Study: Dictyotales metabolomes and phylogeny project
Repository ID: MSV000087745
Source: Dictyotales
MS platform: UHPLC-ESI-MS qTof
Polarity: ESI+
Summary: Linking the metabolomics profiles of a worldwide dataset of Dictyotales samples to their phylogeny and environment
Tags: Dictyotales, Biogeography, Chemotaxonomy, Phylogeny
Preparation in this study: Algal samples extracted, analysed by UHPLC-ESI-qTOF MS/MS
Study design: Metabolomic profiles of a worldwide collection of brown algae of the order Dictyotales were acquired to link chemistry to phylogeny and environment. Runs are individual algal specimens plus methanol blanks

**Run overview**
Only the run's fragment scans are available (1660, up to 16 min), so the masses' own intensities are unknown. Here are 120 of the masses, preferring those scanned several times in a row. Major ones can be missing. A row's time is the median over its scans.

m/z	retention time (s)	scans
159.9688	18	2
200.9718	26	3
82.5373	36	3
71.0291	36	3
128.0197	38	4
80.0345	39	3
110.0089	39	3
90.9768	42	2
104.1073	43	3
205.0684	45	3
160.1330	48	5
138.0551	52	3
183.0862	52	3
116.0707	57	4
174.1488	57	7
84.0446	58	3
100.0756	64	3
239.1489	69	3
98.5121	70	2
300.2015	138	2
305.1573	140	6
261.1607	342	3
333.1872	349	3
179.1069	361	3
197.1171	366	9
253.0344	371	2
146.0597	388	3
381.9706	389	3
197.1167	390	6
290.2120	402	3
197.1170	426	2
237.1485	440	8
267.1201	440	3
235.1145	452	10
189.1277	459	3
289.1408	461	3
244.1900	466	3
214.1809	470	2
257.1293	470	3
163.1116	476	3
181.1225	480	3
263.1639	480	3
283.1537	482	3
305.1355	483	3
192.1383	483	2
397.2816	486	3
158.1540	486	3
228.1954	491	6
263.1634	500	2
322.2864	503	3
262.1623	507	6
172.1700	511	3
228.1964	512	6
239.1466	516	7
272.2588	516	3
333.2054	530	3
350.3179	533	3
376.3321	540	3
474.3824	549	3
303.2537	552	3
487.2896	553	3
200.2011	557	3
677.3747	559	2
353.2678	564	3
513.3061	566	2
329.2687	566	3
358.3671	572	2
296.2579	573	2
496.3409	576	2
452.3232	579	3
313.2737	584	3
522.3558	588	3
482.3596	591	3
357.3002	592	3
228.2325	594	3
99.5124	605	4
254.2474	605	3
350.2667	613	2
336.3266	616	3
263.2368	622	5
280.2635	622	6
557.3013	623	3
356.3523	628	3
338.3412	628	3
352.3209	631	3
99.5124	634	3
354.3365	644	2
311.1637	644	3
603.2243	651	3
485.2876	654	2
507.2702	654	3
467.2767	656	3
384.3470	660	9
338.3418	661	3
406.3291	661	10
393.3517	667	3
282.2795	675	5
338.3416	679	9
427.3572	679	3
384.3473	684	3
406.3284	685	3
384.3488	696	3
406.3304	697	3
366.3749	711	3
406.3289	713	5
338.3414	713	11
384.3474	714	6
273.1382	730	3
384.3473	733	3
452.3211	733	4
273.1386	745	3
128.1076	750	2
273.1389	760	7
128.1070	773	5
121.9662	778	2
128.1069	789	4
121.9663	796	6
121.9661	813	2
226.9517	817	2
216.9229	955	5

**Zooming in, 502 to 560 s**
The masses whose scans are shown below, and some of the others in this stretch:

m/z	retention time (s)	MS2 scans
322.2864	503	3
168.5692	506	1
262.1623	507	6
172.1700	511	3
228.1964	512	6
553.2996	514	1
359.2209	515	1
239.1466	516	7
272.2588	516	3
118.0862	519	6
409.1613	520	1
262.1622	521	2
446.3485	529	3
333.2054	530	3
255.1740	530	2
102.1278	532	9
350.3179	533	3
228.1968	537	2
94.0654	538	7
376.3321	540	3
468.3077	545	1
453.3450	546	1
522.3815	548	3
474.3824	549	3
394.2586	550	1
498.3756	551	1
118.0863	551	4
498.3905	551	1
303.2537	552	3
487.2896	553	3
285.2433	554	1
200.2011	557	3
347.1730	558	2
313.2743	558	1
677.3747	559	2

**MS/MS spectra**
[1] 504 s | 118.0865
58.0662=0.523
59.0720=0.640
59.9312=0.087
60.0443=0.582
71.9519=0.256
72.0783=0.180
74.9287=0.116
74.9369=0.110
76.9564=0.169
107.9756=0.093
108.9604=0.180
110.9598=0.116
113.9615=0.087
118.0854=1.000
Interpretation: Composition C5H12NO2+; not identified further.

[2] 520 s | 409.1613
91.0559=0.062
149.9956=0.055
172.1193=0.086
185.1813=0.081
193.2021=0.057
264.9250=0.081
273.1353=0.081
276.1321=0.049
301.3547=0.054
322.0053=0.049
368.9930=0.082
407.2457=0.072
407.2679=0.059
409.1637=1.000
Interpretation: Best ion formula, uncertain: C22H26NaO6+. This scan alone may not settle the call.

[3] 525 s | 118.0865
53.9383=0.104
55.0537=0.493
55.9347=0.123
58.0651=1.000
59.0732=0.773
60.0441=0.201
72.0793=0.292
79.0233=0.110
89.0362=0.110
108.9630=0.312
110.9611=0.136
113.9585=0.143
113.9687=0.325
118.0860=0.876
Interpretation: Composition C5H12NO2+; not identified further. Estimated probability 0.99.
Assigned peaks: 55.0537 C4H7+ (CH5NO2 lost); 58.0651 C3H8N+ (C2H4O2 lost); 60.0441 C2H6NO+ (C3H6O lost); 118.0860 precursor

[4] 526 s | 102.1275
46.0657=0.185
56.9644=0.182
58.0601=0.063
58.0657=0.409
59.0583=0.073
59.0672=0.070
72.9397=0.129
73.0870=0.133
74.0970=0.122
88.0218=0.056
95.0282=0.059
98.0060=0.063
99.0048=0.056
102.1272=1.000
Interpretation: Ion C6H16N+, likely [M+H]+ of C6H15N; structure open.

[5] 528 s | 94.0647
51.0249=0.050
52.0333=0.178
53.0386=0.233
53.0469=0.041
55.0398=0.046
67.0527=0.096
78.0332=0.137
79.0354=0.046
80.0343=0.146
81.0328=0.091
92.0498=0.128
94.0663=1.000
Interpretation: Composition C6H8N+; not identified further. This scan alone may not settle the call.

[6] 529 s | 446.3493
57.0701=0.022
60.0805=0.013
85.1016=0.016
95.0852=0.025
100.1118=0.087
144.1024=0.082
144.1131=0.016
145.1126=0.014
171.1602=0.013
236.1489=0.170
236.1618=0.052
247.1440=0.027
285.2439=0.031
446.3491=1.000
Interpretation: Fragments are those of a lyso-DGTS or lyso-DGTA betaine lipid. Mass fits LDGTS 14:0, C24H47NO6, as [M+H]+.
Assigned peaks: 57.0701 C4H9+; 85.1016 C6H13+; 95.0852 C7H11+; 100.1118 C6H14N+; 144.1024 C7H14NO2+; 236.1489 C10H22NO5+; 285.2439 C17H33O3+; 446.3491 precursor

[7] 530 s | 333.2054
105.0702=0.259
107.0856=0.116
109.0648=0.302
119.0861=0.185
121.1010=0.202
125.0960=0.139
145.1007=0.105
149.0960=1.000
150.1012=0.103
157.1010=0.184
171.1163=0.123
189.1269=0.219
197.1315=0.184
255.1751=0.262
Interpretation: Composition C20H29O4+; not identified further. Estimated probability 1.00.
Assigned peaks: 105.0702 C8H9+; 107.0856 C8H11+; 109.0648 C7H9O+; 119.0861 C9H11+; 121.1010 C9H13+; 125.0960 C8H13O+; 145.1007 C11H13+; 149.0960 C10H13O+; 157.1010 C12H13+; 171.1163 C13H15+; 189.1269 C13H17O+; 197.1315 C15H17+; 255.1751 C18H23O+ (C2H6O3 lost)

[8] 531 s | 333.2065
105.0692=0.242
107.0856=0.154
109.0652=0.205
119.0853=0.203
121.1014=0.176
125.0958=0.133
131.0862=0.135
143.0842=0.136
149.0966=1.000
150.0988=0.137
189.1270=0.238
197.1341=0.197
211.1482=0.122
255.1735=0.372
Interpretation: Composition C20H29O4+; not identified further. Estimated probability 1.00.
Assigned peaks: 105.0692 C8H9+; 107.0856 C8H11+; 109.0652 C7H9O+; 119.0853 C9H11+; 121.1014 C9H13+; 125.0958 C8H13O+; 131.0862 C10H11+; 149.0966 C10H13O+; 189.1270 C13H17O+; 211.1482 C16H19+; 255.1735 C18H23O+ (C2H6O3 lost)

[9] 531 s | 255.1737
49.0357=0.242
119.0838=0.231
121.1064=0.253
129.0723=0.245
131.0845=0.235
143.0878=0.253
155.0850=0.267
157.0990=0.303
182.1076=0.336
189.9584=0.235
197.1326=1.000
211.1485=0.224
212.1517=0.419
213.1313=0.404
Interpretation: Best ion formula, uncertain: C18H23O+. Some main peaks are unassigned, so the spectrum may be mixed.

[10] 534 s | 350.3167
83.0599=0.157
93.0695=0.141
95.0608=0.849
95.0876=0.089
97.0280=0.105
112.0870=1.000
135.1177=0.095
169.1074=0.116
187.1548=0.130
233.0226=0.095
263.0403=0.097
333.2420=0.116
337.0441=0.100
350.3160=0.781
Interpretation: Ion C21H40N3O+, likely [M+H]+ of C21H39N3O; structure open. Estimated probability 0.87. Likely class: Fatty Acyls.
Chance of each structure for C21H39N3O [M+H]+: histamine-C16:0, CCCCCCCCCCCCCCCC(=O)NCCc1ncc[nH]1, p=9%; C16 0 N-Acyl Histamine, CCCCCCCCCCCCCCCC(=O)NCCc1cnc[nH]1 (in silico), p=5%; other, p=86%
Assigned peaks: 83.0599 C4H7N2+; 93.0695 C7H9+; 95.0608 C5H7N2+; 97.0280 C3H3N3O+•; 112.0870 C5H10N3+; 135.1177 C10H15+; 350.3160 precursor

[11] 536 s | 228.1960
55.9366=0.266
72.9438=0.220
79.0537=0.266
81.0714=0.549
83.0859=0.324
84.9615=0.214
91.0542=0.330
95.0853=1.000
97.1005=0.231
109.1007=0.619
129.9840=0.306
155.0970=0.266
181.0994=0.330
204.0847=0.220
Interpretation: Ion C13H26NO2+, likely [M+NH4]+ of C13H22O2; structure open. Some main peaks are unassigned, so the spectrum may be mixed.

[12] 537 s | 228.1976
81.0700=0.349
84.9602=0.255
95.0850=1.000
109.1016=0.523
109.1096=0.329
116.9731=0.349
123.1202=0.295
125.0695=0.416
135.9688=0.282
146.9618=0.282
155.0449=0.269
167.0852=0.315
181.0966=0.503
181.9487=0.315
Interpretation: Low-mass fragments fit 109.1016 C8H13+, 81.0700 C6H9+.

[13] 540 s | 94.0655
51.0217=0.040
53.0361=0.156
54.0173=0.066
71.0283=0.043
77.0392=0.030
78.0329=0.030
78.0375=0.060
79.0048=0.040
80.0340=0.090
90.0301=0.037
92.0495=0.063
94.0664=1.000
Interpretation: Composition C6H8N+; not identified further. This scan alone may not settle the call.

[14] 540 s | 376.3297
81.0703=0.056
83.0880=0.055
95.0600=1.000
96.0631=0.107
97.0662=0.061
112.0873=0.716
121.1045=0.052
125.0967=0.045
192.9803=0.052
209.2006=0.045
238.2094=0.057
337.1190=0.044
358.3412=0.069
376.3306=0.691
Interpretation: [M+H]+ of C23H41N3O; a weak lead is histamine-C18:1, CCCCCCCCC=CCCCCCCCC(=O)NCCc1ncc[nH]1 or something close to it. This scan alone may not settle the call. Estimated probability 0.54.
Assigned peaks: 81.0703 C6H9+; 95.0600 C5H7N2+; 112.0873 C5H10N3+; 125.0967 C8H13O+; 209.2006 C13H25N2+; 376.3306 precursor

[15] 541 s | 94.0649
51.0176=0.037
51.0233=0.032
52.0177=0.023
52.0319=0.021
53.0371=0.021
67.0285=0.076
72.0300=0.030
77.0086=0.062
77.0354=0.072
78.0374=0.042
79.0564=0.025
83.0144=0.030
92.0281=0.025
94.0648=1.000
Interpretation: Ion C6H8N+, likely [M+H]+ of C6H7N; structure open.

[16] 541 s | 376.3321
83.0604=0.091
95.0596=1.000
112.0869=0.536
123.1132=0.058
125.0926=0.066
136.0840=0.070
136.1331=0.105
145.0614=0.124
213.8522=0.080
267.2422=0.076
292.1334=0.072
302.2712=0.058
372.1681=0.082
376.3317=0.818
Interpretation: [M+H]+ of C23H41N3O; a weak lead is histamine-C18:1, CCCCCCCCC=CCCCCCCCC(=O)NCCc1ncc[nH]1 or something close to it. Estimated probability 0.58. Likely class: Fatty Acyls.
Assigned peaks: 83.0604 C4H7N2+; 95.0596 C5H7N2+; 112.0869 C5H10N3+; 267.2422 C16H31N2O+; 376.3317 precursor

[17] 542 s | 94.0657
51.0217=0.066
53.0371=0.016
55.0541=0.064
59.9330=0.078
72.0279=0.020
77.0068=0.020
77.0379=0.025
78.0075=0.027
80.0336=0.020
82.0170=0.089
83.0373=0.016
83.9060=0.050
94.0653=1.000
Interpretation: Low-mass fragments fit 77.0379 C6H5+.

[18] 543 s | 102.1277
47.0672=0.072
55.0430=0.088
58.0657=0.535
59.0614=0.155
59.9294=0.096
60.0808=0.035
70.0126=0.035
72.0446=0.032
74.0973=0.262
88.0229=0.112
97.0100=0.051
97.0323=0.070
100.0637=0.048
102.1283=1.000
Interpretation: [M+H]+ of C6H15N; best candidate, uncertain: Triethylamine, CCN(CC)CC. Estimated probability 0.61. Likely class: Organonitrogen compounds. This scan alone may not settle the call.
Chance of each structure for C6H15N [M+H]+: Triethylamine, CCN(CC)CC, p=61%; other, p=39%
Assigned peaks: 58.0657 C3H8N+ (C3H8 lost); 60.0808 C3H10N+ (C3H6 lost); 74.0973 C4H12N+ (C2H4 lost); 102.1283 precursor

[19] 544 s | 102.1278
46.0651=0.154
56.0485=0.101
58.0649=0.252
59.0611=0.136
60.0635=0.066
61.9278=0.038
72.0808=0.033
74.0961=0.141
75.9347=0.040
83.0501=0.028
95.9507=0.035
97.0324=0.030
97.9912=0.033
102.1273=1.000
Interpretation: Ion C6H16N+, likely [M+H]+ of C6H15N; structure open. Estimated probability 0.93. Likely class: Organonitrogen compounds.
Assigned peaks: 46.0651 C2H8N+ (C4H8 lost); 58.0649 C3H8N+ (C3H8 lost); 72.0808 C4H10N+ (C2H6 lost); 74.0961 C4H12N+ (C2H4 lost); 102.1273 precursor

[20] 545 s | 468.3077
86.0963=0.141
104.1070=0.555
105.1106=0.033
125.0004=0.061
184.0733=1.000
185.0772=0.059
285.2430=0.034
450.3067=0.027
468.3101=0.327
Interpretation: Fragments are those of a lysophosphatidylcholine. Mass fits LPC 14:0, C22H46NO7P, as [M+H]+. Branching and the place of the chain on the backbone are not determined.
Assigned peaks: 86.0963 C5H12N+; 104.1070 C5H14NO+; 125.0004 C2H6O4P+; 184.0733 C5H15NO4P+; 468.3101 precursor

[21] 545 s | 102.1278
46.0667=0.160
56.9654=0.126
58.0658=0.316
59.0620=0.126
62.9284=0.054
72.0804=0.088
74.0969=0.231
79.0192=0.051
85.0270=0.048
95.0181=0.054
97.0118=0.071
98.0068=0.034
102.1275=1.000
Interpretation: [M+H]+ of C6H15N; best candidate, uncertain: Triethylamine, CCN(CC)CC.

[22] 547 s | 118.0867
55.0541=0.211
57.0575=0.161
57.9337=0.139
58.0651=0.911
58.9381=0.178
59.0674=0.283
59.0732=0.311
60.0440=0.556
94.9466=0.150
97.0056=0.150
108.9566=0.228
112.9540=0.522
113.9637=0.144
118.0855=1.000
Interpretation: Composition C5H12NO2+; not identified further. This scan alone may not settle the call.

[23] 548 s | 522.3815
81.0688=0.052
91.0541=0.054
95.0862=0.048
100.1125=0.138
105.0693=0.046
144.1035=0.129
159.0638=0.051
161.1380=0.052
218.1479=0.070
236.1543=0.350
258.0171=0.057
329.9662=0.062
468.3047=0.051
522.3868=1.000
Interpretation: Low-mass fragments fit 105.0693 C8H9+, 100.1125 C6H14N+, 95.0862 C7H11+, 91.0541 C7H7+. Often a marker: 91.0541 (benzyl or tropylium); isomers are possible.

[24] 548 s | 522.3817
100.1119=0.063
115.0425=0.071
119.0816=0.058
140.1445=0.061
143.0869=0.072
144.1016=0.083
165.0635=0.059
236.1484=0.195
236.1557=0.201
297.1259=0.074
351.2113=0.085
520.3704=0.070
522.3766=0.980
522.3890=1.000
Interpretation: Low-mass fragments fit 119.0816 C4H11N2O2+, 100.1119 C6H14N+.

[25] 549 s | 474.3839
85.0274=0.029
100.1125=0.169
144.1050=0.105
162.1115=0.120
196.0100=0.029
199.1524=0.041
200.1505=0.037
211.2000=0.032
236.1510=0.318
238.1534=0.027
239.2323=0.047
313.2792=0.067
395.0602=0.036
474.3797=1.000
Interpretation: Low-mass fragments fit 100.1125 C6H14N+.

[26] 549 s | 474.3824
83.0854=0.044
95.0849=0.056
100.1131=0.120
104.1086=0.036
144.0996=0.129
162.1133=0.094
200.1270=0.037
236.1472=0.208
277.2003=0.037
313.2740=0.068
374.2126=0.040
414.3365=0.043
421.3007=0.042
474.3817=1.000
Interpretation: Low-mass fragments fit 162.1133 C7H16NO3+, 95.0849 C7H11+, 83.0854 C6H11+.

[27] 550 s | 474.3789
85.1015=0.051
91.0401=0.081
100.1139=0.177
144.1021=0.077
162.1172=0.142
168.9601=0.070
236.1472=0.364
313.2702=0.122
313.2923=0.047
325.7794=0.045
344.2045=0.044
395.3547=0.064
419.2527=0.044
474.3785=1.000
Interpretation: lyso-DGTS or lyso-DGTA betaine lipid; LDGTS 16:0; C26H51NO6; [M+H]+. The spectrum gives chain length, not branching or attachment site.
Assigned peaks: 85.1015 C6H13+; 144.1021 C7H14NO2+; 474.3785 precursor

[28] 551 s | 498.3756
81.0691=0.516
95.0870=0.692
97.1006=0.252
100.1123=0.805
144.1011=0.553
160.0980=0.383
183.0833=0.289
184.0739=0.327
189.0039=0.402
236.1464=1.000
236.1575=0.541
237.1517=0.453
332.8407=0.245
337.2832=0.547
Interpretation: Low-mass fragments fit 100.1123 C6H14N+, 97.1006 C7H13+, 81.0691 C6H9+.

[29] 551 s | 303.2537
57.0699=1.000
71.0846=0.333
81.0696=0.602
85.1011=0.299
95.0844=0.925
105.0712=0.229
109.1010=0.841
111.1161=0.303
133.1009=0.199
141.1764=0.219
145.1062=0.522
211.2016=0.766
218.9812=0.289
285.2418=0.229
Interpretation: Tentatively the lipid MG 14:0 (C17H34O4, [M+H]+).

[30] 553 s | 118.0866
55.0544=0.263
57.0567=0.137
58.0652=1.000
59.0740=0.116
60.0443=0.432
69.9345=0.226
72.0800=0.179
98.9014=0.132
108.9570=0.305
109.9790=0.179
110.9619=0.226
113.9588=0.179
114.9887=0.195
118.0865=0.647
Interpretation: Best ion formula, uncertain: C5H12NO2+. Estimated probability 0.86.
Assigned peaks: 55.0544 C4H7+ (CH5NO2 lost); 58.0652 C3H8N+ (C2H4O2 lost); 60.0443 C2H6NO+ (C3H6O lost); 72.0800 C4H10N+ (CH2O2 lost); 118.0865 precursor

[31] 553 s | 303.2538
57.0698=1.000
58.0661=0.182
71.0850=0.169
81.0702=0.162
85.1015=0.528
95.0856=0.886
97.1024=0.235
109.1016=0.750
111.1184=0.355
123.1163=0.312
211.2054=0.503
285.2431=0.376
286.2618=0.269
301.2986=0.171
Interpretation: Probably MG 14:0, C17H34O4, as [M+H]+. Estimated probability 0.84.
Assigned peaks: 57.0698 C4H9+; 71.0850 C5H11+; 81.0702 C6H9+; 85.1015 C6H13+; 95.0856 C7H11+; 109.1016 C8H13+; 123.1163 C9H15+; 211.2054 C14H27O+ (C3H8O3 lost); 285.2431 C17H33O3+ (H2O lost)

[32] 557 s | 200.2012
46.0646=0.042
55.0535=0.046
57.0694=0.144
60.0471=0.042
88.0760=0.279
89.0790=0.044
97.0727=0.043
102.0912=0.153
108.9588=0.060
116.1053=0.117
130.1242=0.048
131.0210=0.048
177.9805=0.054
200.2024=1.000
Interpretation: Low-mass fragments fit 88.0760 C4H10NO+, 57.0694 C4H9+, 55.0535 C4H7+, 46.0646 C2H8N+. Formula candidates: C12H26NO+ 0.31.

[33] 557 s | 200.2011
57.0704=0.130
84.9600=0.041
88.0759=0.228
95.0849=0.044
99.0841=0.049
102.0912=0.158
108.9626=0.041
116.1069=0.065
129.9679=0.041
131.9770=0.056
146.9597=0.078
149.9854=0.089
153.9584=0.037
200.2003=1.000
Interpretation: Ion C12H26NO+, likely [M+H]+ of C12H25NO; structure open.

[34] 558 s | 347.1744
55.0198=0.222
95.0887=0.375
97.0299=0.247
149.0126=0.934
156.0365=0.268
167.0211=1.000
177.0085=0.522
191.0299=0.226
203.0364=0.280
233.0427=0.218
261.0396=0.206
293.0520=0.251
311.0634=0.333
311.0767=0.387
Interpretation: No confident match or formula.

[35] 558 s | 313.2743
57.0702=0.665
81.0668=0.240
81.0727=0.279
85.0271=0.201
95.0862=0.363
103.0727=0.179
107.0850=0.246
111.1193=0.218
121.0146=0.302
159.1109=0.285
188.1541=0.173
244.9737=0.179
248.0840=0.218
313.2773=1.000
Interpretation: Low-mass fragments fit 107.0850 C8H11+, 95.0862 C7H11+, 57.0702 C4H9+.

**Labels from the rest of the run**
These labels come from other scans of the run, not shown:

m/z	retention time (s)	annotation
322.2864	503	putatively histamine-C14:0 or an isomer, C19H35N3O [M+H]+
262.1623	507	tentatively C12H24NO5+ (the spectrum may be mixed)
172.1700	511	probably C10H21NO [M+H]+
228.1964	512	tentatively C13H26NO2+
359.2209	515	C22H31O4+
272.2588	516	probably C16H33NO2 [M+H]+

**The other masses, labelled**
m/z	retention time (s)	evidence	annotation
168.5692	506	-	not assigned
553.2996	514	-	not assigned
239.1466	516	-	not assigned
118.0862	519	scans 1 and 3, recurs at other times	probably C5H12NO2+ (perhaps background, or a peak's tail)
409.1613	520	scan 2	tentatively C22H26NaO6+
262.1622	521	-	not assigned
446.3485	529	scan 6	LDGTS 14:0, C24H47NO6 [M+H]+
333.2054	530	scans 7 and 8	C20H29O4+
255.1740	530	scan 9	tentatively C18H23O+ (the spectrum may be mixed)
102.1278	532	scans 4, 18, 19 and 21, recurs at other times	tentatively Triethylamine, C6H15N [M+H]+, usually a lab contaminant (perhaps background, or a peak's tail)
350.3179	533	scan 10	probably C21H39N3O [M+H]+
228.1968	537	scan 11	probably C13H22O2 [M+NH4]+ (the spectrum may be mixed)
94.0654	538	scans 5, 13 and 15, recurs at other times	probably C6H7N [M+H]+ (perhaps background, or a peak's tail)
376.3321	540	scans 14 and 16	tentatively histamine-C18:1 or an isomer, C23H41N3O [M+H]+
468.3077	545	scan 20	LPC 14:0, C22H46NO7P [M+H]+
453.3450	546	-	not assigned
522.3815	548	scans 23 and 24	not assigned
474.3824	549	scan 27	LDGTS 16:0, C26H51NO6 [M+H]+
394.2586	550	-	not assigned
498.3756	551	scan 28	not assigned
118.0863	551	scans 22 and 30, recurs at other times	probably C5H12NO2+ (perhaps background, or a peak's tail)
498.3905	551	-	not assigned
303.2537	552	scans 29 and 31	likely MG 14:0, C17H34O4 [M+H]+
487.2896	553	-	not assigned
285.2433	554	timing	probably [M+H-H2O]+ of the molecule that gives 303.2537 (likely MG 14:0)
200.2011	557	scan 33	probably C12H25NO [M+H]+
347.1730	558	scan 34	not assigned
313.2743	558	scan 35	not assigned
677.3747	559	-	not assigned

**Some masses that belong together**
- At 552 s, 2 masses probably come from one molecule, likely MG 14:0 (C17H34O4): 303.2537 [M+H]+ and 285.2433 [M+H-H2O]+.